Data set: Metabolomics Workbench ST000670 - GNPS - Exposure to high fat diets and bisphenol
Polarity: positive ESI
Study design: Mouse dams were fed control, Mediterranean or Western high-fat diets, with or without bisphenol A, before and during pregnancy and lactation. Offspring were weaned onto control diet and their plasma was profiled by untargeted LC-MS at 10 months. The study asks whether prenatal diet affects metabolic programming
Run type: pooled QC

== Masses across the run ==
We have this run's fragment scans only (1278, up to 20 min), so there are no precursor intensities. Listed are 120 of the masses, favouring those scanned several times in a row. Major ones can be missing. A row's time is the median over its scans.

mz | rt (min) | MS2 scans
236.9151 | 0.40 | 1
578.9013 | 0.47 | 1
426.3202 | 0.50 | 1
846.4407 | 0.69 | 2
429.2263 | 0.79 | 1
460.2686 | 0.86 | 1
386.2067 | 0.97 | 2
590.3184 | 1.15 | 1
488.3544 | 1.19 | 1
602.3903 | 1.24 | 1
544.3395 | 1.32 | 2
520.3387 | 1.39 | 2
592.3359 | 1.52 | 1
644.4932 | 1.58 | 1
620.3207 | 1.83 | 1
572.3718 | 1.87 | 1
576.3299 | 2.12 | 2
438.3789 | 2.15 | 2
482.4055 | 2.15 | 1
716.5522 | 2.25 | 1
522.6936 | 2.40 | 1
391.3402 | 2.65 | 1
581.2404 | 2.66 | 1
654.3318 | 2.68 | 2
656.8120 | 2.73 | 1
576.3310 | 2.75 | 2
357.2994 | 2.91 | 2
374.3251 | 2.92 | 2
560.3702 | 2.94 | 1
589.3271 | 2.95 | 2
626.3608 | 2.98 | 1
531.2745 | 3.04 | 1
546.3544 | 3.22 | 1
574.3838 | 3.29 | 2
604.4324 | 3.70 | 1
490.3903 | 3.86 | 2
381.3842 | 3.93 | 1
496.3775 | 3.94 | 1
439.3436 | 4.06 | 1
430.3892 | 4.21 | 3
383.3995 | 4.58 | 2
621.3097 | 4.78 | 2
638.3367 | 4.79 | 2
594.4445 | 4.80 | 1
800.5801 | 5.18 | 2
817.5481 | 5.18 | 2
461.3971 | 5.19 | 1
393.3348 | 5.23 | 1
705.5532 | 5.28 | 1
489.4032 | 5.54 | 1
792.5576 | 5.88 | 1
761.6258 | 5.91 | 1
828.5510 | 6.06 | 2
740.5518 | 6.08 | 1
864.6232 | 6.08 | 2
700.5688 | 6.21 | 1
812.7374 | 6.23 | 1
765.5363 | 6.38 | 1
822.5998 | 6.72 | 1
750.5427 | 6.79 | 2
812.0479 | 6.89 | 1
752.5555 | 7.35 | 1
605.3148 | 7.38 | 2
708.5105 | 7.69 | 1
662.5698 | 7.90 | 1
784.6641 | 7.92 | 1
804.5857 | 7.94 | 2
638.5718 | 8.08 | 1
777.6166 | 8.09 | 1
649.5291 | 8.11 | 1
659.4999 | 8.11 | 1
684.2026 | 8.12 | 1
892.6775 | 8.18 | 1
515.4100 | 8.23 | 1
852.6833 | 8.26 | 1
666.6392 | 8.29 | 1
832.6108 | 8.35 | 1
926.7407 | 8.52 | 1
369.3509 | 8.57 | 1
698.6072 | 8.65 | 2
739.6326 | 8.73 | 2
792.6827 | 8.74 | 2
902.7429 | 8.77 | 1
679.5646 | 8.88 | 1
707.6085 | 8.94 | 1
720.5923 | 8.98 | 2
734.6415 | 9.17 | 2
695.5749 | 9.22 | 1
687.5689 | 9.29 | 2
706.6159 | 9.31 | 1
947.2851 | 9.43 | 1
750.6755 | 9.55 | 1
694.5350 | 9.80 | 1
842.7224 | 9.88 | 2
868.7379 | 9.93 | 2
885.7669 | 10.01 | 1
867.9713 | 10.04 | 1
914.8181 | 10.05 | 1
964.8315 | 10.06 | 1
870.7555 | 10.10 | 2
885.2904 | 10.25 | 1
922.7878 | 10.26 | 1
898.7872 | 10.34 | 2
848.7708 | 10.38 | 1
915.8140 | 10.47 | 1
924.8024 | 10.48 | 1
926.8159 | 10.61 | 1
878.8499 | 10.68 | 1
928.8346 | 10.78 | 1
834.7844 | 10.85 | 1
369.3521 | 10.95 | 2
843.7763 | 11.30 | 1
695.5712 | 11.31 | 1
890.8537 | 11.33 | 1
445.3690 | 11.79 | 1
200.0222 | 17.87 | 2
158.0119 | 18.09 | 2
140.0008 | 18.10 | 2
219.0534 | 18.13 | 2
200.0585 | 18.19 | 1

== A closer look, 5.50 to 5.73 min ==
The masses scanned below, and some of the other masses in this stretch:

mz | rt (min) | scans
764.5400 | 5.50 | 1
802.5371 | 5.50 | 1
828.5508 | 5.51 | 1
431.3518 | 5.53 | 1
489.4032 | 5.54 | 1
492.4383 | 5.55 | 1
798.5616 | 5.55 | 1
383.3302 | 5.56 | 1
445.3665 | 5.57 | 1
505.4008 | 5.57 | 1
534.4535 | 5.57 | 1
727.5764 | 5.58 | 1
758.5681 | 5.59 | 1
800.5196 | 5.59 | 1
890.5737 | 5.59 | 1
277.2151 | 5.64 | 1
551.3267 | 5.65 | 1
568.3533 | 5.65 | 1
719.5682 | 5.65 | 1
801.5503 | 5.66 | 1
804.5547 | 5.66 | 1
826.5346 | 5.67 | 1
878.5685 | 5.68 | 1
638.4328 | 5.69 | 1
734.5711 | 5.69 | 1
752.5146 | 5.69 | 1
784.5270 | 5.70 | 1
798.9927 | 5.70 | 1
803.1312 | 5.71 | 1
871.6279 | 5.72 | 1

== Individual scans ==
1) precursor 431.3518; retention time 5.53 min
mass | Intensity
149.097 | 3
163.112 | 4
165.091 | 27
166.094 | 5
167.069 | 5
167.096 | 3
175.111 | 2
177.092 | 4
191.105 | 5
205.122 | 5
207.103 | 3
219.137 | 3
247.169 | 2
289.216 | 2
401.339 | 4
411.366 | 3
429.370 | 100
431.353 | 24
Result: Tentative composition C28H47O3+. This scan alone may not settle the call. Some main peaks are unassigned, so the spectrum may be mixed.

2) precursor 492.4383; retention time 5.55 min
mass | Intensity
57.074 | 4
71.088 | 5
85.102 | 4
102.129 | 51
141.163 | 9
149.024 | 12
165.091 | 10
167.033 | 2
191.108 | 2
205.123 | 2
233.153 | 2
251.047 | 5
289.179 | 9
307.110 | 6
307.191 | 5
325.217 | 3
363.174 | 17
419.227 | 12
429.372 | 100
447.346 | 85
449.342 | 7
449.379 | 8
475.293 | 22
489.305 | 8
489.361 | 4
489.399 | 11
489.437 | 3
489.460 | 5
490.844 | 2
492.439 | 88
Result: By mass alone: 141.163 C10H21+, 102.129 C6H16N+. No confident formula. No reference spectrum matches.

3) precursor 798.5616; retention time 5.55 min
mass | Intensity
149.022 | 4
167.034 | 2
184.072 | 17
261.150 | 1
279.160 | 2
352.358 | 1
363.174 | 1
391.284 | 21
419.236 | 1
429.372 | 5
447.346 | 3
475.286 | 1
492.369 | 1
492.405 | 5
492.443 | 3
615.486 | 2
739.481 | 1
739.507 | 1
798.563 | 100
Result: Likely the lipid PC 36:4;O (C44H80NO9P, [M+H]+).
Peak formulas, by exact mass: 149.022 C8H5O3+; 167.034 C8H7O4+; 184.072 C5H15NO4P+; 279.160 C16H23O4+; 352.358 C23H46NO+; 391.284 C24H39O4+; 429.372 C29H49O2+; 447.346 C28H47O4+; 492.405 C30H54NO4+; 492.443 C31H58NO3+; 798.563 C44H81NO9P+ (precursor)

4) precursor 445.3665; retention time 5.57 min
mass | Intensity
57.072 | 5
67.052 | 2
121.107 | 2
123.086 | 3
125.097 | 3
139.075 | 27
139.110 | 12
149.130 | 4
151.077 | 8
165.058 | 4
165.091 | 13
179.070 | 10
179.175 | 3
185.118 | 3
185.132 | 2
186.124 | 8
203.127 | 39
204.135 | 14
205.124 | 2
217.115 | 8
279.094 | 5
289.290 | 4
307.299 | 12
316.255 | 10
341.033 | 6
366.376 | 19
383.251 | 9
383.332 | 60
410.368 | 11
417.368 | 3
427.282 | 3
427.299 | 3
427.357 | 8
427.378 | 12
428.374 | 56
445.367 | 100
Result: Tentative composition C29H49O3+. The call may need more than this one scan.

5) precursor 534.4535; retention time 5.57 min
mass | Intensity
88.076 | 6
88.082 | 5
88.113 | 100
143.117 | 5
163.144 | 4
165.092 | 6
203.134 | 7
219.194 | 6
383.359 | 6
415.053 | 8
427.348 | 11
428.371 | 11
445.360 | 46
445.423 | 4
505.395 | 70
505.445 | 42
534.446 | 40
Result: Tentative composition C33H60NO4+. This scan alone may not settle the call.
Peak formulas, by exact mass: 88.076 C4H10NO+; 88.113 C5H14N+; 165.092 C10H13O2+; 219.194 C12H27O3+; 428.371 C25H50NO4+ loss of C8H10; 445.423 C27H57O4+ loss of C6H3N; 534.446 C33H60NO4+ (precursor)

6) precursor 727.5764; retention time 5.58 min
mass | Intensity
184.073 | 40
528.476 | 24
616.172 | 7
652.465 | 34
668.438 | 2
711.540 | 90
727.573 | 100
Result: C41H80N2O6P+; most likely C41H79N2O6P as [M+H]+. No structure assigned.
Peak formulas, by exact mass: 184.073 C5H15NO4P+; 528.476 C35H62NO2+; 711.540 C40H76N2O6P+ loss of CH4; 727.573 C41H80N2O6P+ (precursor)

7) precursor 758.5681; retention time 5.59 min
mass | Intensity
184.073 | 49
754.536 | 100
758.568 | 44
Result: Tentative composition C42H81NO8P+. Some main peaks are unassigned, so the spectrum may be mixed.

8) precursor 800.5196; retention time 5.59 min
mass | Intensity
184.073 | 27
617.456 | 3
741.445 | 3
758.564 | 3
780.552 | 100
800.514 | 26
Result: Tentative composition C44H76NNaO8P+. Another ion of the same compound would help confirm this. Some main peaks are unassigned, so the spectrum may be mixed.

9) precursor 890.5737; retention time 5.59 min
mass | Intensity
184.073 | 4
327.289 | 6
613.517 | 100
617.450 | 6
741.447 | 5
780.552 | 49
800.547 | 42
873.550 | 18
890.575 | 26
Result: The ion is C46H85NO13P+. Class: Glycerophospholipids.
Peak formulas, by exact mass: 184.073 C5H15NO4P+; 327.289 C20H39O3+; 613.517 C40H69O4+; 873.550 C46H82O13P+ loss of NH3; 890.575 C46H85NO13P+ (precursor)

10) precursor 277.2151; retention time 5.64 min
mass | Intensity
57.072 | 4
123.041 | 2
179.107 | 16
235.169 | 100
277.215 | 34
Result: C18H29O2+; most likely C18H28O2 as [M+H]+. No structure assigned.
Peak formulas, by exact mass: 179.107 C11H15O2+ loss of C7H14; 235.169 C15H23O2+ loss of C3H6; 277.215 C18H29O2+ (precursor)

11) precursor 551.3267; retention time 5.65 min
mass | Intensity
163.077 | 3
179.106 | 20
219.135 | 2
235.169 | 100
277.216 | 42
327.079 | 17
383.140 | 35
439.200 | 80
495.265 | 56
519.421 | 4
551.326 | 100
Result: C34H48O4P+; most likely C34H47O4P as [M+H]+. No structure assigned. This scan alone may not settle the call.
Peak formulas, by exact mass: 327.079 C18H16O4P+; 383.140 C22H24O4P+ loss of C12H24; 439.200 C26H32O4P+ loss of C8H16; 495.265 C30H40O4P+ loss of C4H8; 551.326 C34H48O4P+ (precursor)
Chance of each structure for C34H47O4P [M+H]+: bis(2,4-ditert-butylphenyl) phenyl phosphate, CC(C)(C)c1ccc(OP(=O)(Oc2ccccc2)Oc2ccc(C(C)(C)C)cc2C(C)(C)C)c(C(C)(C)C)c1 44%; not listed 56%

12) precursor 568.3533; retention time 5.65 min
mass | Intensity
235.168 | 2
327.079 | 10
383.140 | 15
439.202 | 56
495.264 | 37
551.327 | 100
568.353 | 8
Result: Comes out with scan 11, and the two masses fit one molecule, C34H47O4P, as [M+H]+ there and [M+NH4]+ here. The ion is then C34H51NO4P+.
Peak formulas, by exact mass: 327.079 C18H16O4P+; 383.140 C22H24O4P+ loss of C12H27N; 439.202 C26H32O4P+ loss of C8H19N; 495.264 C30H40O4P+ loss of C4H11N; 551.327 C34H48O4P+ loss of NH3; 568.353 C34H51NO4P+ (precursor)
Chance of each structure for C34H47O4P [M+NH4]+: bis(2,4-ditert-butylphenyl) phenyl phosphate, CC(C)(C)c1ccc(OP(=O)(Oc2ccccc2)Oc2ccc(C(C)(C)C)cc2C(C)(C)C)c(C(C)(C)C)c1 22%; CC(C)(C)c1ccc(OP(=O)(Oc2ccc(C(C)(C)C)cc2)Oc2ccc(C(C)(C)C)cc2C(C)(C)C)cc1 (in silico) 12%; not listed 66%

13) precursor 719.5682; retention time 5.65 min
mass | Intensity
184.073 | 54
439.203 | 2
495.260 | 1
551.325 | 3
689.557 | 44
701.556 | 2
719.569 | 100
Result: C39H80N2O7P+; most likely C39H79N2O7P as [M+H]+. No structure assigned.
Peak formulas, by exact mass: 184.073 C5H15NO4P+; 689.557 C38H78N2O6P+ loss of CH2O; 719.569 C39H80N2O7P+ (precursor)

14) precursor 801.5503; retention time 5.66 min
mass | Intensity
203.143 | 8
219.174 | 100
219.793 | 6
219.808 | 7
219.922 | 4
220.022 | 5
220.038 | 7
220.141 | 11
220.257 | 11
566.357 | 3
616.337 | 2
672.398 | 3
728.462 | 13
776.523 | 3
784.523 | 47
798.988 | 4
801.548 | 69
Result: Tentatively Irganox 3114, CC(C)(C)c1cc(Cn2c(=O)n(Cc3cc(C(C)(C)C)c(O)c(C(C)(C)C)c3)c(=O)n(Cc3cc(C(C)(C)C)c(O)c(C(C)(C)C)c3)c2=O)cc(C(C)(C)C)c1O (C48H69N3O6, [M+NH4]+).
Peak formulas, by exact mass: 203.143 C14H19O+; 219.174 C15H23O+; 728.462 C44H62N3O6+ loss of C4H11N; 784.523 C48H70N3O6+ loss of NH3; 801.548 C48H73N4O6+ (precursor)
Chance of each structure for C48H69N3O6 [M+NH4]+: Irganox 3114, CC(C)(C)c1cc(Cn2c(=O)n(Cc3cc(C(C)(C)C)c(O)c(C(C)(C)C)c3)c(=O)n(Cc3cc(C(C)(C)C)c(O)c(C(C)(C)C)c3)c2=O)cc(C(C)(C)C)c1O 66%; not listed 34%

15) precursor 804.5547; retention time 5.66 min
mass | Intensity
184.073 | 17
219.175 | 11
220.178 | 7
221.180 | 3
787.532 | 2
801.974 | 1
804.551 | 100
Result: PC 38:7, C46H78NO8P, [M+H]+; phosphatidylcholine by its class-specific fragments. Sum composition; the individual chains are not resolved.
Peak formulas, by exact mass: 184.073 C5H15NO4P+; 219.175 C15H23O+; 787.532 C46H76O8P+ loss of NH3; 804.551 C46H79NO8P+ (precursor)

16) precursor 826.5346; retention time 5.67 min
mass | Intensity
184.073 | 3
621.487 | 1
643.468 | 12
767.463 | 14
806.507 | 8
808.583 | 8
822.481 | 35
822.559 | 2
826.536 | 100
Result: Appears at about the same time as scan 15, and together they fit one molecule, C46H78NO8P, as [M+H]+ there and [M+Na]+ here. So this ion is probably C46H78NNaO8P+.

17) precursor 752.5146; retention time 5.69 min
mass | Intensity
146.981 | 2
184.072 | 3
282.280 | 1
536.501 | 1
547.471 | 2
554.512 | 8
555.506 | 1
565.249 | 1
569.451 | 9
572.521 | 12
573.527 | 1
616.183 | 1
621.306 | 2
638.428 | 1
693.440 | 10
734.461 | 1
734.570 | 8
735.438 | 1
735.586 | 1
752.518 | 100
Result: Likely the lipid PC 32:2 (C40H76NO8P, [M+Na]+).
Peak formulas, by exact mass: 146.981 C2H5NaO4P+; 282.280 C18H36NO+; 554.512 C34H68NO4+ loss of C6H8NaO4P; 693.440 C37H67NaO8P+ loss of C3H9N; 752.518 C40H76NNaO8P+ (precursor)

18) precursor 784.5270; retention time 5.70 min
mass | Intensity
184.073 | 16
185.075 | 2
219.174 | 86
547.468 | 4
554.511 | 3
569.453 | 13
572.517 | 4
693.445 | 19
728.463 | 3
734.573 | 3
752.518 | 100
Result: Elutes with scan 14, and together they fit one molecule, C48H69N3O6, as [M+NH4]+ there and [M+H]+ here. So this ion is probably C48H70N3O6+.
Peak formulas, by exact mass: 219.174 C15H23O+; 693.445 C46H61O5+ loss of C2H9N3O

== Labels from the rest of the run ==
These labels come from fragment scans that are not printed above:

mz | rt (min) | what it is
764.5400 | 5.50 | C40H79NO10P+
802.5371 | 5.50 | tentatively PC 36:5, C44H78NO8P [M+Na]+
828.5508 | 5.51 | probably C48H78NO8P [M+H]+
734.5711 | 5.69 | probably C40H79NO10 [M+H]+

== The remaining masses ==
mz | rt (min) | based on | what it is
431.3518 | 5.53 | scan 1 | tentatively C28H47O3+ (the spectrum may be mixed)
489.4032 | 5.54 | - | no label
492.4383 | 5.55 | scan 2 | no label
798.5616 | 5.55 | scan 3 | likely PC 36:4;O, C44H80NO9P [M+H]+
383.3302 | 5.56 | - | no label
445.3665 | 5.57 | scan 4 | tentatively C29H49O3+
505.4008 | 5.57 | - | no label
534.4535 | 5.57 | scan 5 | tentatively C33H60NO4+
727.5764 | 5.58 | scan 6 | probably C41H79N2O6P [M+H]+
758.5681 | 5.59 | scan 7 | tentatively C42H81NO8P+ (the spectrum may be mixed)
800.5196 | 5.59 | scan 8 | tentatively C44H76NNaO8P+ (the spectrum may be mixed)
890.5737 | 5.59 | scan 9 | C46H85NO13P+
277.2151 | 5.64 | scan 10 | probably C18H28O2 [M+H]+
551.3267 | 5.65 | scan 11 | probably C34H47O4P [M+H]+
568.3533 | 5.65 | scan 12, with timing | probably [M+NH4]+ of the molecule that gives 551.3267 (C34H47O4P)
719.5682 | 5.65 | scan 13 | probably C39H79N2O7P [M+H]+
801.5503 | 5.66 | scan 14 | tentatively Irganox 3114, C48H69N3O6 [M+NH4]+, usually a lab contaminant
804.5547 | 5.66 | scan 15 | PC 38:7, C46H78NO8P [M+H]+
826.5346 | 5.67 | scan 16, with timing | probably [M+Na]+ of the molecule that gives 804.5547 (PC 38:7)
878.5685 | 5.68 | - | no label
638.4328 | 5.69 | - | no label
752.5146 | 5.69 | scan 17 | likely PC 32:2, C40H76NO8P [M+Na]+
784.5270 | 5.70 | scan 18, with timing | probably [M+H]+ of the molecule that gives 801.5503 (tentatively Irganox 3114), usually a lab contaminant
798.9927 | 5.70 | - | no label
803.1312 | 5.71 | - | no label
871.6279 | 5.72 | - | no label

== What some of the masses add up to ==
- At 5.65 min, 2 masses probably come from one molecule, C34H47O4P: 551.3267 [M+H]+ and 568.3533 [M+NH4]+.
- At 5.66 min, 2 masses probably come from one molecule, tentatively Irganox 3114 (C48H69N3O6), usually a lab contaminant: 801.5503 [M+NH4]+ and 784.5270 [M+H]+.
- At 5.66 min, 2 masses probably come from one molecule, PC 38:7 (C46H78NO8P): 804.5547 [M+H]+ and 826.5346 [M+Na]+.